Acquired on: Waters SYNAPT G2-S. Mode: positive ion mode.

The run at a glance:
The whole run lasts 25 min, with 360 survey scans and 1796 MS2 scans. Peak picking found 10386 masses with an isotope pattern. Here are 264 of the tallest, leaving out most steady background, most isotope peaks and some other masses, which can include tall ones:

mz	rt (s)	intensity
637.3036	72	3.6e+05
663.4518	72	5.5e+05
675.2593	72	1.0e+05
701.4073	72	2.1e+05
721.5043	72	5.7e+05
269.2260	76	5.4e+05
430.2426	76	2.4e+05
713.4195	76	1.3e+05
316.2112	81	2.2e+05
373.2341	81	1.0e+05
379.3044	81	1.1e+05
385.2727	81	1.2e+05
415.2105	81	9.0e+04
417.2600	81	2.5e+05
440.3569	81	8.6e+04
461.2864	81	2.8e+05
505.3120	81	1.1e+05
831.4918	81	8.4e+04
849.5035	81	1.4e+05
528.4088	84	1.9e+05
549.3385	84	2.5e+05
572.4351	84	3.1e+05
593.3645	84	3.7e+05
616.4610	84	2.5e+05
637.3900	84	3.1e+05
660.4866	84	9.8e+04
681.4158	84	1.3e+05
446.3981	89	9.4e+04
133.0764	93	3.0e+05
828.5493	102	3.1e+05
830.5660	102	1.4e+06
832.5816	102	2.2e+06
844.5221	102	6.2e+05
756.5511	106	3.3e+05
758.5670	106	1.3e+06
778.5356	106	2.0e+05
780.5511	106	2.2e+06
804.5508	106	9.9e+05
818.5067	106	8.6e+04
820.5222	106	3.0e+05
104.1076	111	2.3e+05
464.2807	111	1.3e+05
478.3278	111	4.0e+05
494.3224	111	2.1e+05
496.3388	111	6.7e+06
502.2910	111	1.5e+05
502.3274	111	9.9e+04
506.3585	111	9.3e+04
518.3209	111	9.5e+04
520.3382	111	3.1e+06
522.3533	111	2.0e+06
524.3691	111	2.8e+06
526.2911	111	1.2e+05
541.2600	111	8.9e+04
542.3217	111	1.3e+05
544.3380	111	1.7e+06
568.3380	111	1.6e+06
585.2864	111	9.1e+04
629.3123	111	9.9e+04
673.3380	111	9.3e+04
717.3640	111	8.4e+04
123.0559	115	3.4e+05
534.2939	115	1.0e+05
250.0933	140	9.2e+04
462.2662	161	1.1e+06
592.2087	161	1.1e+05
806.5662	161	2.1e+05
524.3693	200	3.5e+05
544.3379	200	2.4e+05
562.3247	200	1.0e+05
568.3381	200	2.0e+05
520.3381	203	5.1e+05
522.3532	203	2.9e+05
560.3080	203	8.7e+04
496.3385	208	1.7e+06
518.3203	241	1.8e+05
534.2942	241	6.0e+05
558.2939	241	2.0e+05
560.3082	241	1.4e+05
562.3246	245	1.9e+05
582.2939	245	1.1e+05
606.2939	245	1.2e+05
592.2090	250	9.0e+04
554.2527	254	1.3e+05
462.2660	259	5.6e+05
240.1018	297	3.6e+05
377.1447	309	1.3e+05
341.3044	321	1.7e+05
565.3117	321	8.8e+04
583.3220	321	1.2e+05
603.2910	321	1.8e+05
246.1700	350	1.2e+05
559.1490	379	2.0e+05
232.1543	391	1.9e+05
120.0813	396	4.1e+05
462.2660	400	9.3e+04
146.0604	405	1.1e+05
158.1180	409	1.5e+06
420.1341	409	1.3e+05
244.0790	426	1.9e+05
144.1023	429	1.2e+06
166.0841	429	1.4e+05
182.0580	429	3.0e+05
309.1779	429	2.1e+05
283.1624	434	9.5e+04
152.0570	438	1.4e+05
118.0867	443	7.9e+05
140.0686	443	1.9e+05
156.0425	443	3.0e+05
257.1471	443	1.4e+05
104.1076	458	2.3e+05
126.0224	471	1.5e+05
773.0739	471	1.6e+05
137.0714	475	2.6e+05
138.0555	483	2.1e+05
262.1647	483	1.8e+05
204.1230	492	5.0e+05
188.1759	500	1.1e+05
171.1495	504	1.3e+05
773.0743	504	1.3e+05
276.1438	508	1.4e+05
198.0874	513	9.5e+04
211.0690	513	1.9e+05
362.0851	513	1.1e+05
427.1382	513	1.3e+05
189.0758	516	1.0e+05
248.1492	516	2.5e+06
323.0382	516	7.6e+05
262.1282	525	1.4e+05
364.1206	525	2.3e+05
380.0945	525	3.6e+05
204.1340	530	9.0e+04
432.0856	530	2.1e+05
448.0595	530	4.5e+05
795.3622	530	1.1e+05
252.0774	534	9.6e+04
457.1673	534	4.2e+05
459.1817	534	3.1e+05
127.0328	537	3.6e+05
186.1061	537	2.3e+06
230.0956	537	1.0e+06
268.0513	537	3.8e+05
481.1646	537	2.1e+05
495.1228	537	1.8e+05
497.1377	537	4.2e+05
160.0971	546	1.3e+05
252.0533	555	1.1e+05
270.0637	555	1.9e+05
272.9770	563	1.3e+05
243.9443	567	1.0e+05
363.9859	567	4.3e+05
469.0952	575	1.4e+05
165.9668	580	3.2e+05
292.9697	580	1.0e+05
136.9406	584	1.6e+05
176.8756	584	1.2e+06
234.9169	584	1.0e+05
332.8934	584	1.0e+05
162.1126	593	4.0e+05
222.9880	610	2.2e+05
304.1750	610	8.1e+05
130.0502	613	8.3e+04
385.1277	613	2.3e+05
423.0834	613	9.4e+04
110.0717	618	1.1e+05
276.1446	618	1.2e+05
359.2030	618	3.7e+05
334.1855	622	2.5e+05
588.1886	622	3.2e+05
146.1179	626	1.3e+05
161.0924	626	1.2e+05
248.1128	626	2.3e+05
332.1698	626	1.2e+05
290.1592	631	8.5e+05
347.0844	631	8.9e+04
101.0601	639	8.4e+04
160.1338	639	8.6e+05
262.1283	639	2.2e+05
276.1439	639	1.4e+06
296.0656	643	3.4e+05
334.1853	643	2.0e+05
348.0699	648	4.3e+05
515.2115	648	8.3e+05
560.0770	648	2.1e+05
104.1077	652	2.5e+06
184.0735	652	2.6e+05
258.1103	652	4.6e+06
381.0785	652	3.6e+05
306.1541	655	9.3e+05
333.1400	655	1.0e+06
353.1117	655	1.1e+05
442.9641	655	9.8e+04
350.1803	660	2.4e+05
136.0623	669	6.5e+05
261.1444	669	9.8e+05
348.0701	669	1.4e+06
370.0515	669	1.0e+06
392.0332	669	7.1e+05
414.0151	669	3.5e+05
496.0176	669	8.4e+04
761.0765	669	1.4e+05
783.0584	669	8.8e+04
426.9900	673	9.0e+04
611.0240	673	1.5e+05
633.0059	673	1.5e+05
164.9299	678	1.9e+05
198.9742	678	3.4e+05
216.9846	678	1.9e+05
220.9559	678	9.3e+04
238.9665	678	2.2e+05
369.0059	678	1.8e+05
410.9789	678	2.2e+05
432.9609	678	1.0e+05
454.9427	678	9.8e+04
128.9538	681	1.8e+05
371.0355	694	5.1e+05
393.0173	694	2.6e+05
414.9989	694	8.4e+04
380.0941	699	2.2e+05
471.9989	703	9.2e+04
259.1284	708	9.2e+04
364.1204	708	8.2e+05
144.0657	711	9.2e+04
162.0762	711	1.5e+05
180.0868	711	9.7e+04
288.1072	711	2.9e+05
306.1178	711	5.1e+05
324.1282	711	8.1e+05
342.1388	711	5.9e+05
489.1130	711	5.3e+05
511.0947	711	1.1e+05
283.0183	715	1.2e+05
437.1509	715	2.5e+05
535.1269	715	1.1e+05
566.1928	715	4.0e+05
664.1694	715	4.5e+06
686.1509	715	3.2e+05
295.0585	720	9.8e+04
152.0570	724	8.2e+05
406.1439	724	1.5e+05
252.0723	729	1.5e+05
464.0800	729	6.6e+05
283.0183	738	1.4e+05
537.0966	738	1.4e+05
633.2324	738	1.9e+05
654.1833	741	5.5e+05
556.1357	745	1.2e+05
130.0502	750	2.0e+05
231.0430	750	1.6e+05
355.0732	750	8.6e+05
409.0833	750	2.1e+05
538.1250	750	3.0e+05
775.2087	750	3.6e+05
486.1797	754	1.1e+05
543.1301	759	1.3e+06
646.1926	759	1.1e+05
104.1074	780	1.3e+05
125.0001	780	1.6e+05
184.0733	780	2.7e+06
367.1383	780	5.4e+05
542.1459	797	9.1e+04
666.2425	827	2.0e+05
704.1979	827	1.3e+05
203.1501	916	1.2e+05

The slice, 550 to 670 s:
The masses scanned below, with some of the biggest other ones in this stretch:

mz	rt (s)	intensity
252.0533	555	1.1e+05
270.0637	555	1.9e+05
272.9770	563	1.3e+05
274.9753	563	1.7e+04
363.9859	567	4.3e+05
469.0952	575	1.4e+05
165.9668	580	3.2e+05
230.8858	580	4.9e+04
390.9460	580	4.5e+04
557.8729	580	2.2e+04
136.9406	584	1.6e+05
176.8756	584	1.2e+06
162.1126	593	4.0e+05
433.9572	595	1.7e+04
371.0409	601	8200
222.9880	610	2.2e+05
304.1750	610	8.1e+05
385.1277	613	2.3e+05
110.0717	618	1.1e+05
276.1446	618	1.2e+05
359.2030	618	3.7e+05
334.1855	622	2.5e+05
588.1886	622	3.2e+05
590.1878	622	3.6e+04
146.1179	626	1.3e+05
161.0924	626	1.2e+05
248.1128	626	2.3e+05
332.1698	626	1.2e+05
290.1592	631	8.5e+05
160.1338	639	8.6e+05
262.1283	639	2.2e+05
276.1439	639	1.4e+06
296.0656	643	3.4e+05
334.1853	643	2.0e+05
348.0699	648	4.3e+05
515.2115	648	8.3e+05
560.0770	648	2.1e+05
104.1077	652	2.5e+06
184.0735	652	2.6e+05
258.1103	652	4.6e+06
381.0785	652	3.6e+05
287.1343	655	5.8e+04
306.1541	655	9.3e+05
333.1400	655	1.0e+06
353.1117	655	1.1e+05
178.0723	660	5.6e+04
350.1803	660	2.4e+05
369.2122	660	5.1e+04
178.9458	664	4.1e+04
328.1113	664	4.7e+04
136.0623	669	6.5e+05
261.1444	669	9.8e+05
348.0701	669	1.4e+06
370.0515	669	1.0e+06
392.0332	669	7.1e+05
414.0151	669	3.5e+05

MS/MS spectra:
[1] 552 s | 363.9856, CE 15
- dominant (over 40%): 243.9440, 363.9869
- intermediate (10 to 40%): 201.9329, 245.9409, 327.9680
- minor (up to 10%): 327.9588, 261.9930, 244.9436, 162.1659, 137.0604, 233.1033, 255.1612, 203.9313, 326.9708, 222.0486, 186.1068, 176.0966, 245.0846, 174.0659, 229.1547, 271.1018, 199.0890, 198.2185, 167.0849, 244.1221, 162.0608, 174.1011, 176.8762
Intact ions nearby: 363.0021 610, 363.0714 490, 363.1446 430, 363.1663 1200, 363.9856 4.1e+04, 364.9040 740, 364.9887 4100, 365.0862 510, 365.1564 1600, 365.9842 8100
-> Reads as inorganic or metal-containing ion. This scan alone may not settle the call. Confidence 0.78.

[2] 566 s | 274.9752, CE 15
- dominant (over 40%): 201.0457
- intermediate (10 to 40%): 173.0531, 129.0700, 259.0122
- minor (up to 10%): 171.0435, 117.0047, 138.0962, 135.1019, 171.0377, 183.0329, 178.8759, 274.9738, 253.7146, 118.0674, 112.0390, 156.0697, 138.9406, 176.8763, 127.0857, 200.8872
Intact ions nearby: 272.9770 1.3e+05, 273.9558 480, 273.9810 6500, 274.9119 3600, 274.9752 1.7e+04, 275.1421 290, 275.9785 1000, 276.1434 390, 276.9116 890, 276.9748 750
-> Not annotated.

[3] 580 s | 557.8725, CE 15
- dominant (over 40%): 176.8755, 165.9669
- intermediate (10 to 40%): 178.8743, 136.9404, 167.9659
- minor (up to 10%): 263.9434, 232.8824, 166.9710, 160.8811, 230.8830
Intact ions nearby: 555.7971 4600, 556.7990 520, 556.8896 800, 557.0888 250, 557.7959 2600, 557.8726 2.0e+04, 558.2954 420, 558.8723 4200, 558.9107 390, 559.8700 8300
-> Reads as inorganic or metal-containing ion. Confidence 0.80.

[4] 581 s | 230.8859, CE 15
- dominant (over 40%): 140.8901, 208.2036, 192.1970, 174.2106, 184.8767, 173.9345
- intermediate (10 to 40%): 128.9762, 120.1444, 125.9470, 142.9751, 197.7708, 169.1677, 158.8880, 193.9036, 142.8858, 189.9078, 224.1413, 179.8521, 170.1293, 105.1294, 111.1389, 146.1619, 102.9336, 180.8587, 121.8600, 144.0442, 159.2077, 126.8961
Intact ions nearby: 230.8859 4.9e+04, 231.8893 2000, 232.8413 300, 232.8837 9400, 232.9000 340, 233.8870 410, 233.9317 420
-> No confident match or formula.

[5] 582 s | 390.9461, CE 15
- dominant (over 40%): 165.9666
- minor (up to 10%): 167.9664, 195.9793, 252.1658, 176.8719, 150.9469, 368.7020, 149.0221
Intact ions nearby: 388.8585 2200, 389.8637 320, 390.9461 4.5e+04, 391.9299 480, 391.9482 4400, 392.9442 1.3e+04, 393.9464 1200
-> Reads as inorganic or metal-containing ion. Confidence 0.80.

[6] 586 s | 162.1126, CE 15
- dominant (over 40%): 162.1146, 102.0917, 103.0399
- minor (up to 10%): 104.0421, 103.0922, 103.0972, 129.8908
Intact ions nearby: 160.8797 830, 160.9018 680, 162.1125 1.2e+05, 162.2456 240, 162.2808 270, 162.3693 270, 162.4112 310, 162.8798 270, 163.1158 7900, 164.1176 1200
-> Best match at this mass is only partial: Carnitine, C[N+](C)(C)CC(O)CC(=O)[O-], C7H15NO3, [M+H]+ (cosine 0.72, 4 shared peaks). Ranked ion formulas (unconfirmed): C7H16NO3+, score 0.35. Neutral losses: C3H9N to 103.0399, C2H4O2 to 102.0917. Small ions: 103.0399 C4H7O3+, 102.0917 C5H12NO+.

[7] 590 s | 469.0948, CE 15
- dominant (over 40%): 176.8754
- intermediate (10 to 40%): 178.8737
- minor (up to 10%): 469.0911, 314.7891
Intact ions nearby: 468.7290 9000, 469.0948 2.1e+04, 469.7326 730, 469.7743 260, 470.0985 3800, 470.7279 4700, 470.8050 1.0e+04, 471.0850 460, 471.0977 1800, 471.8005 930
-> Reads as inorganic or metal-containing ion. Confidence 0.80.

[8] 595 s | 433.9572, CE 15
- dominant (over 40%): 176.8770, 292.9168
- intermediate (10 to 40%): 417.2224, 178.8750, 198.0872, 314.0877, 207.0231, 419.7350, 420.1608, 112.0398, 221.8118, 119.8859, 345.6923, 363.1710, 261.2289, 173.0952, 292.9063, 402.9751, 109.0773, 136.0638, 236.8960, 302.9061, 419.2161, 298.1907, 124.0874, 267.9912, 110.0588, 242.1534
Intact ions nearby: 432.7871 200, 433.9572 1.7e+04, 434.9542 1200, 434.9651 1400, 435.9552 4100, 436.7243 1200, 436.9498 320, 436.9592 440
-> Small ions: 124.0874 C6H10N3+, 112.0398 C5H6NO2+.

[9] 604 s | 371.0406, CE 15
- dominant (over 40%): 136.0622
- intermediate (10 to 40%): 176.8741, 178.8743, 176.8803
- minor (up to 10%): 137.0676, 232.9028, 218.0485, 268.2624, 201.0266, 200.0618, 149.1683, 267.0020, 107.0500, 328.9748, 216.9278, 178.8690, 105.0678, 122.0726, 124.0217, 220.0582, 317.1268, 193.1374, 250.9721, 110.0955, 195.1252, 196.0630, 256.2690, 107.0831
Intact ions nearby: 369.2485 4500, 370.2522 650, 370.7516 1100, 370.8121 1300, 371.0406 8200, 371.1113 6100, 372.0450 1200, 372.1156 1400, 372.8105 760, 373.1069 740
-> Small ions: 136.0622 C5H6N5+, 107.0500 C7H7O+. The spectrum may be mixed.

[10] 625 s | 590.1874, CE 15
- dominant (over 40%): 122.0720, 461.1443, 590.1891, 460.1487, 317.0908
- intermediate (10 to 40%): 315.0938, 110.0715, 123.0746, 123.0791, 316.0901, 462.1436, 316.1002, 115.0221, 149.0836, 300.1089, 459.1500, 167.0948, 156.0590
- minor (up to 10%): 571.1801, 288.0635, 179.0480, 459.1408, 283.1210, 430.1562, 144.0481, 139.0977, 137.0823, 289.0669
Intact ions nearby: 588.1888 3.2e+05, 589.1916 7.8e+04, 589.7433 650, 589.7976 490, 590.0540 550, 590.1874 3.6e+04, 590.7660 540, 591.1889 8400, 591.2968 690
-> Small ions: 139.0977 C6H11N4+, 110.0715 C5H8N3+.

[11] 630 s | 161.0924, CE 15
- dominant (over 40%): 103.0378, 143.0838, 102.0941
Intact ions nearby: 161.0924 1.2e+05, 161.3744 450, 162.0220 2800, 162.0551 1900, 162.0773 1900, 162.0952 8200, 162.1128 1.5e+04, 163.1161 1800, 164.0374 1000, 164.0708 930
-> Best ion formula, uncertain: C6H13N2O3+. This scan alone may not settle the call.

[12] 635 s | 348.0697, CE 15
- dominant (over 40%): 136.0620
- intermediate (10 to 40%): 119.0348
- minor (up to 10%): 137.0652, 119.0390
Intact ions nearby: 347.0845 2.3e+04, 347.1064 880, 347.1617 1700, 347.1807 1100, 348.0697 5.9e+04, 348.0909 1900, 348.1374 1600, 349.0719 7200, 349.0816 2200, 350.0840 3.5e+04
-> [M+H]+ of C10H14N5O7P; probably adenosine 5'-monophosphate, Nc1ncnc2c1ncn2C1OC(COP(=O)(O)O)C(O)C1O or a near isomer. Confidence 0.84.
Candidates for C10H14N5O7P [M+H]+, with the chance of each: 0.30 adenosine 5'-monophosphate, Nc1ncnc2c1ncn2C1OC(COP(=O)(O)O)C(O)C1O; 0.05 3'-AMP, Nc1ncnc2c1ncn2C1OC(CO)C(OP(=O)(O)O)C1O; 0.04 2'-Adenylic acid, Nc1ncnc2c1ncn2C1OC(CO)C(O)C1OP(=O)(O)O; 0.61 something else

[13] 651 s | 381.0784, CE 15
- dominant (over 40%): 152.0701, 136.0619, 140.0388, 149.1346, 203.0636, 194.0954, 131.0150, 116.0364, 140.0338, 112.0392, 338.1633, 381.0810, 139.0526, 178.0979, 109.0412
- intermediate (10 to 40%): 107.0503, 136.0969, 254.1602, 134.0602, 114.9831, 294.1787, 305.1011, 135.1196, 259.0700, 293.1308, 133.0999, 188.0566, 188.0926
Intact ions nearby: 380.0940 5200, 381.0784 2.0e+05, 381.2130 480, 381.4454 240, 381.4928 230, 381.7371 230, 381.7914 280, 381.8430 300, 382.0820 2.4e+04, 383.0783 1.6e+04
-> Small ions: 136.0969 C5H14NO3+, 112.0392 C5H6NO2+.

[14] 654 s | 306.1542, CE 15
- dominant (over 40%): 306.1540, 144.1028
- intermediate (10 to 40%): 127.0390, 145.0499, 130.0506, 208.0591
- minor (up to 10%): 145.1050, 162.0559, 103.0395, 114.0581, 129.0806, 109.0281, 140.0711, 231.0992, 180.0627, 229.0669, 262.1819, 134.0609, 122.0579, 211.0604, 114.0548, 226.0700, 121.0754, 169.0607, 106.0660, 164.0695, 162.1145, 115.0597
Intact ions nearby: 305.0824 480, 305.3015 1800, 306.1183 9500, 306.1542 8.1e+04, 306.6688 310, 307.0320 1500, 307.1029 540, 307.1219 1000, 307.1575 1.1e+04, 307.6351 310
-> Peaks explained: 144.1028 C7H14NO2+, 127.0390 C6H7O3+. A weak lead: CAR 6:1;O3, C13H23NO7, [M+H]+. Confidence 0.54.

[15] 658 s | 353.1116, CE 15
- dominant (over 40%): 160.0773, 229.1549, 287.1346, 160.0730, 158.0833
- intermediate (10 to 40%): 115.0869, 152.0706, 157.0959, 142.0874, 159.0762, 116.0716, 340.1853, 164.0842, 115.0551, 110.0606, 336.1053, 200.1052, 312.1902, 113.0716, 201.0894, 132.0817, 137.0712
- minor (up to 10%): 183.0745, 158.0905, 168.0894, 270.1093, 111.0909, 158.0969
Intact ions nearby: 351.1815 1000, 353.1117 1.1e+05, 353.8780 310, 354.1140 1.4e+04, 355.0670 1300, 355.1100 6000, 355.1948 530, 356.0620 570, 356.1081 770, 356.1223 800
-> Small ions: 159.0762 C6H11N2O3+, 142.0874 C7H12NO2+, 116.0716 C5H10NO2+, 115.0869 C5H11N2O+, 115.0551 C9H7+.

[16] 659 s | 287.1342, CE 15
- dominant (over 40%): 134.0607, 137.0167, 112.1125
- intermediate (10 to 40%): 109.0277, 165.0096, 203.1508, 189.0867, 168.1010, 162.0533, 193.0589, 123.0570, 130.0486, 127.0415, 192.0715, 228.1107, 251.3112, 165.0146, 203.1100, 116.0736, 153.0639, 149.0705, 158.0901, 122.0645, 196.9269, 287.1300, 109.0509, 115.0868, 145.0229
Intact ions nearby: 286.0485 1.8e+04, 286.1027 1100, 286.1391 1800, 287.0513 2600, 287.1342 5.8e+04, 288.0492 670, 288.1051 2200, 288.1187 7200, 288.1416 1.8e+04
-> Small ions: 115.0868 C5H11N2O+.

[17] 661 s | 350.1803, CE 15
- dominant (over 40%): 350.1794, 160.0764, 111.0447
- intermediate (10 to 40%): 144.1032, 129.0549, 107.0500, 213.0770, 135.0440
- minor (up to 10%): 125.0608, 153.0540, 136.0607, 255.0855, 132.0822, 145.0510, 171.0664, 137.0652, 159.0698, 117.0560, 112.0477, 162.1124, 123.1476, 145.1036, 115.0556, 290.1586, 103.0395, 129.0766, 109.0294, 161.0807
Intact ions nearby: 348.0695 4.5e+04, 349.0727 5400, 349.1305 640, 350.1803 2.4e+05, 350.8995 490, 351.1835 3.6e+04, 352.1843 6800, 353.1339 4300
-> Small ions: 129.0549 C6H9O3+, 125.0608 C7H9O2+, 111.0447 C6H7O2+, 107.0500 C7H7O+.

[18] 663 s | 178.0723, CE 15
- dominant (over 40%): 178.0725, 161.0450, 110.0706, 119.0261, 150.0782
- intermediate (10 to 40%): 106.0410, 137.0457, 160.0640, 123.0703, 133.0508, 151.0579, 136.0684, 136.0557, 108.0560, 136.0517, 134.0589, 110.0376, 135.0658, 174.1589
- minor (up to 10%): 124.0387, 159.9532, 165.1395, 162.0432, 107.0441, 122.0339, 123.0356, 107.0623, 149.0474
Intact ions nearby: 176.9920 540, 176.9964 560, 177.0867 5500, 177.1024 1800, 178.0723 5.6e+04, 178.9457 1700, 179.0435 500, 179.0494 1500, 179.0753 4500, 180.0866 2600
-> Ion formula C7H8N5O+; adduct and structure open. This scan alone may not settle the call.

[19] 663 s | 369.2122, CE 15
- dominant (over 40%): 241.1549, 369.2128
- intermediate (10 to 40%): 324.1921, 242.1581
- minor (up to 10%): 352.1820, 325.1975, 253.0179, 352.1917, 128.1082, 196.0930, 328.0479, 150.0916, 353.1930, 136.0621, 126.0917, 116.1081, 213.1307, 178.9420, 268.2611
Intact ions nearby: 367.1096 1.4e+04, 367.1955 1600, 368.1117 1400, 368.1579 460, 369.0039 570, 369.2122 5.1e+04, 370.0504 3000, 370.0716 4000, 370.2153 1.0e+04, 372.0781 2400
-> Ranked ion formulas (unconfirmed): C17H29N4O5+, score 0.88. Top candidate: [M+H]+ of C17H28N4O5. Assuming C17H29N4O5+: peaks explained: 324.1921 C16H26N3O4+, 241.1549 C12H21N2O3+, 196.0930 C5H14N3O5+, 128.1082 C7H14NO+. Neutral losses: CH3NO to 324.1921.

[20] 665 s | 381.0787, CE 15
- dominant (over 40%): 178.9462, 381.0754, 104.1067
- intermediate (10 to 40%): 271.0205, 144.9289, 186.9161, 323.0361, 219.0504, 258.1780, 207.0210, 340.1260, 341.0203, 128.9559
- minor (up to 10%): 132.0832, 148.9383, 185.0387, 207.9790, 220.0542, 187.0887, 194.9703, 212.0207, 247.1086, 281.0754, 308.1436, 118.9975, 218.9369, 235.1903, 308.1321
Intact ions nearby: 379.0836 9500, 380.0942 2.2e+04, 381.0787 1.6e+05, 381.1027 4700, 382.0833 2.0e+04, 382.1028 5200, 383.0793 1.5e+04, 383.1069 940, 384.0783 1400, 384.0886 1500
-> Reads as inorganic or metal-containing ion. This scan alone may not settle the call. Confidence 0.78.

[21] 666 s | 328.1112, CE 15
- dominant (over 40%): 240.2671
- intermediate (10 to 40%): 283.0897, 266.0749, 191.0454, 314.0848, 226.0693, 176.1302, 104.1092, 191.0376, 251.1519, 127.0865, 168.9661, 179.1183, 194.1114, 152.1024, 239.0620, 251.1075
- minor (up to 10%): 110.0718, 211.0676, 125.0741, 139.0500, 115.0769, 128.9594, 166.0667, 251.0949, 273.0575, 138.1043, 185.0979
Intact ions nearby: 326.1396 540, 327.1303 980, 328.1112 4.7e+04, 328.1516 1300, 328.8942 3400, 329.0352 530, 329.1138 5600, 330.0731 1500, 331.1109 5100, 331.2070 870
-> Small ions: 139.0500 C6H7N2O2+, 110.0718 C5H8N3+.

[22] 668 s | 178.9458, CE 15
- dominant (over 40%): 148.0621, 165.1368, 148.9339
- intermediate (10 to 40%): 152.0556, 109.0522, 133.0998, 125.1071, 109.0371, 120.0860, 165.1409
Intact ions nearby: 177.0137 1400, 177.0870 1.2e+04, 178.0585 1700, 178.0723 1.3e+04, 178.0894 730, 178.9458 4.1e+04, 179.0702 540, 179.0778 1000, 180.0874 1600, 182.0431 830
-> Not annotated.

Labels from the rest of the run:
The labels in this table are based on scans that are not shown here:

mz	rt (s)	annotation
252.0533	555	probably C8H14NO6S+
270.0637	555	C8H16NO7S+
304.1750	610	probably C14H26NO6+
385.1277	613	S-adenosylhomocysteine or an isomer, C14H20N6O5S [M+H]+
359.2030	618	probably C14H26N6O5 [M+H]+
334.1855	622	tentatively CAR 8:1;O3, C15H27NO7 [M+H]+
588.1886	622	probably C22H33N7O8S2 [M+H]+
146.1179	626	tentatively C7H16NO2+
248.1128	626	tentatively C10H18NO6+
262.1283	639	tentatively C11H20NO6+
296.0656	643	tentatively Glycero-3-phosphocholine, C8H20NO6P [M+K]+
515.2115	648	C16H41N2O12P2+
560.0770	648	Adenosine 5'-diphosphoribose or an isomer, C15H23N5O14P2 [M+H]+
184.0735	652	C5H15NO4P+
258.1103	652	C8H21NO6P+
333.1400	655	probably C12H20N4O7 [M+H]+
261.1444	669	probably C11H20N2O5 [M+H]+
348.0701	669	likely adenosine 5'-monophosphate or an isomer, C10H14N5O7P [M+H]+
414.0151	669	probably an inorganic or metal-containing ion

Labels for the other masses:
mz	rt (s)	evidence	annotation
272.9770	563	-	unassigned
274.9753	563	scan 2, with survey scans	probably an isotope peak of 272.9770
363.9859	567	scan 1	probably an inorganic or metal-containing ion
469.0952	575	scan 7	probably an inorganic or metal-containing ion
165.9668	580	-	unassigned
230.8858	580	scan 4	unassigned
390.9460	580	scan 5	probably an inorganic or metal-containing ion
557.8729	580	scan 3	probably an inorganic or metal-containing ion
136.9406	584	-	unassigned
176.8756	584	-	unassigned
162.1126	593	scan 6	unassigned
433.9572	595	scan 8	unassigned
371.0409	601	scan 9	unassigned
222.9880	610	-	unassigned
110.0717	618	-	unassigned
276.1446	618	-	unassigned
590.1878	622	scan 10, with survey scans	probably an isotope peak of 588.1886
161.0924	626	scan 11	tentatively C6H13N2O3+
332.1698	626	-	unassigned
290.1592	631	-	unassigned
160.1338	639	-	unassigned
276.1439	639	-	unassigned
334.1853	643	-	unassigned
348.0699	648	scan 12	likely adenosine 5'-monophosphate or an isomer, C10H14N5O7P [M+H]+
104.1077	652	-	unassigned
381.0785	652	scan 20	probably an inorganic or metal-containing ion
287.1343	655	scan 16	unassigned
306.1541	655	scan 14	tentatively CAR 6:1;O3, C13H23NO7 [M+H]+
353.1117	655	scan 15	unassigned
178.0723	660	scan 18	probably C7H8N5O+
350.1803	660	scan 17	unassigned
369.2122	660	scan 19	unassigned
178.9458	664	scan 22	unassigned
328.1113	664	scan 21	unassigned
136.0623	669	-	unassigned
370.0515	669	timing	probably [M+Na]+ of the molecule that gives 348.0701 (likely adenosine 5'-monophosphate or an isomer)
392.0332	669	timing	probably [M+2Na-H]+ of the molecule that gives 348.0701 (likely adenosine 5'-monophosphate or an isomer)

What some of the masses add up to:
- At 669 s, 3 masses probably come from one molecule, likely adenosine 5'-monophosphate or an isomer (C10H14N5O7P): 348.0701 [M+H]+, 370.0515 [M+Na]+ and 392.0332 [M+2Na-H]+.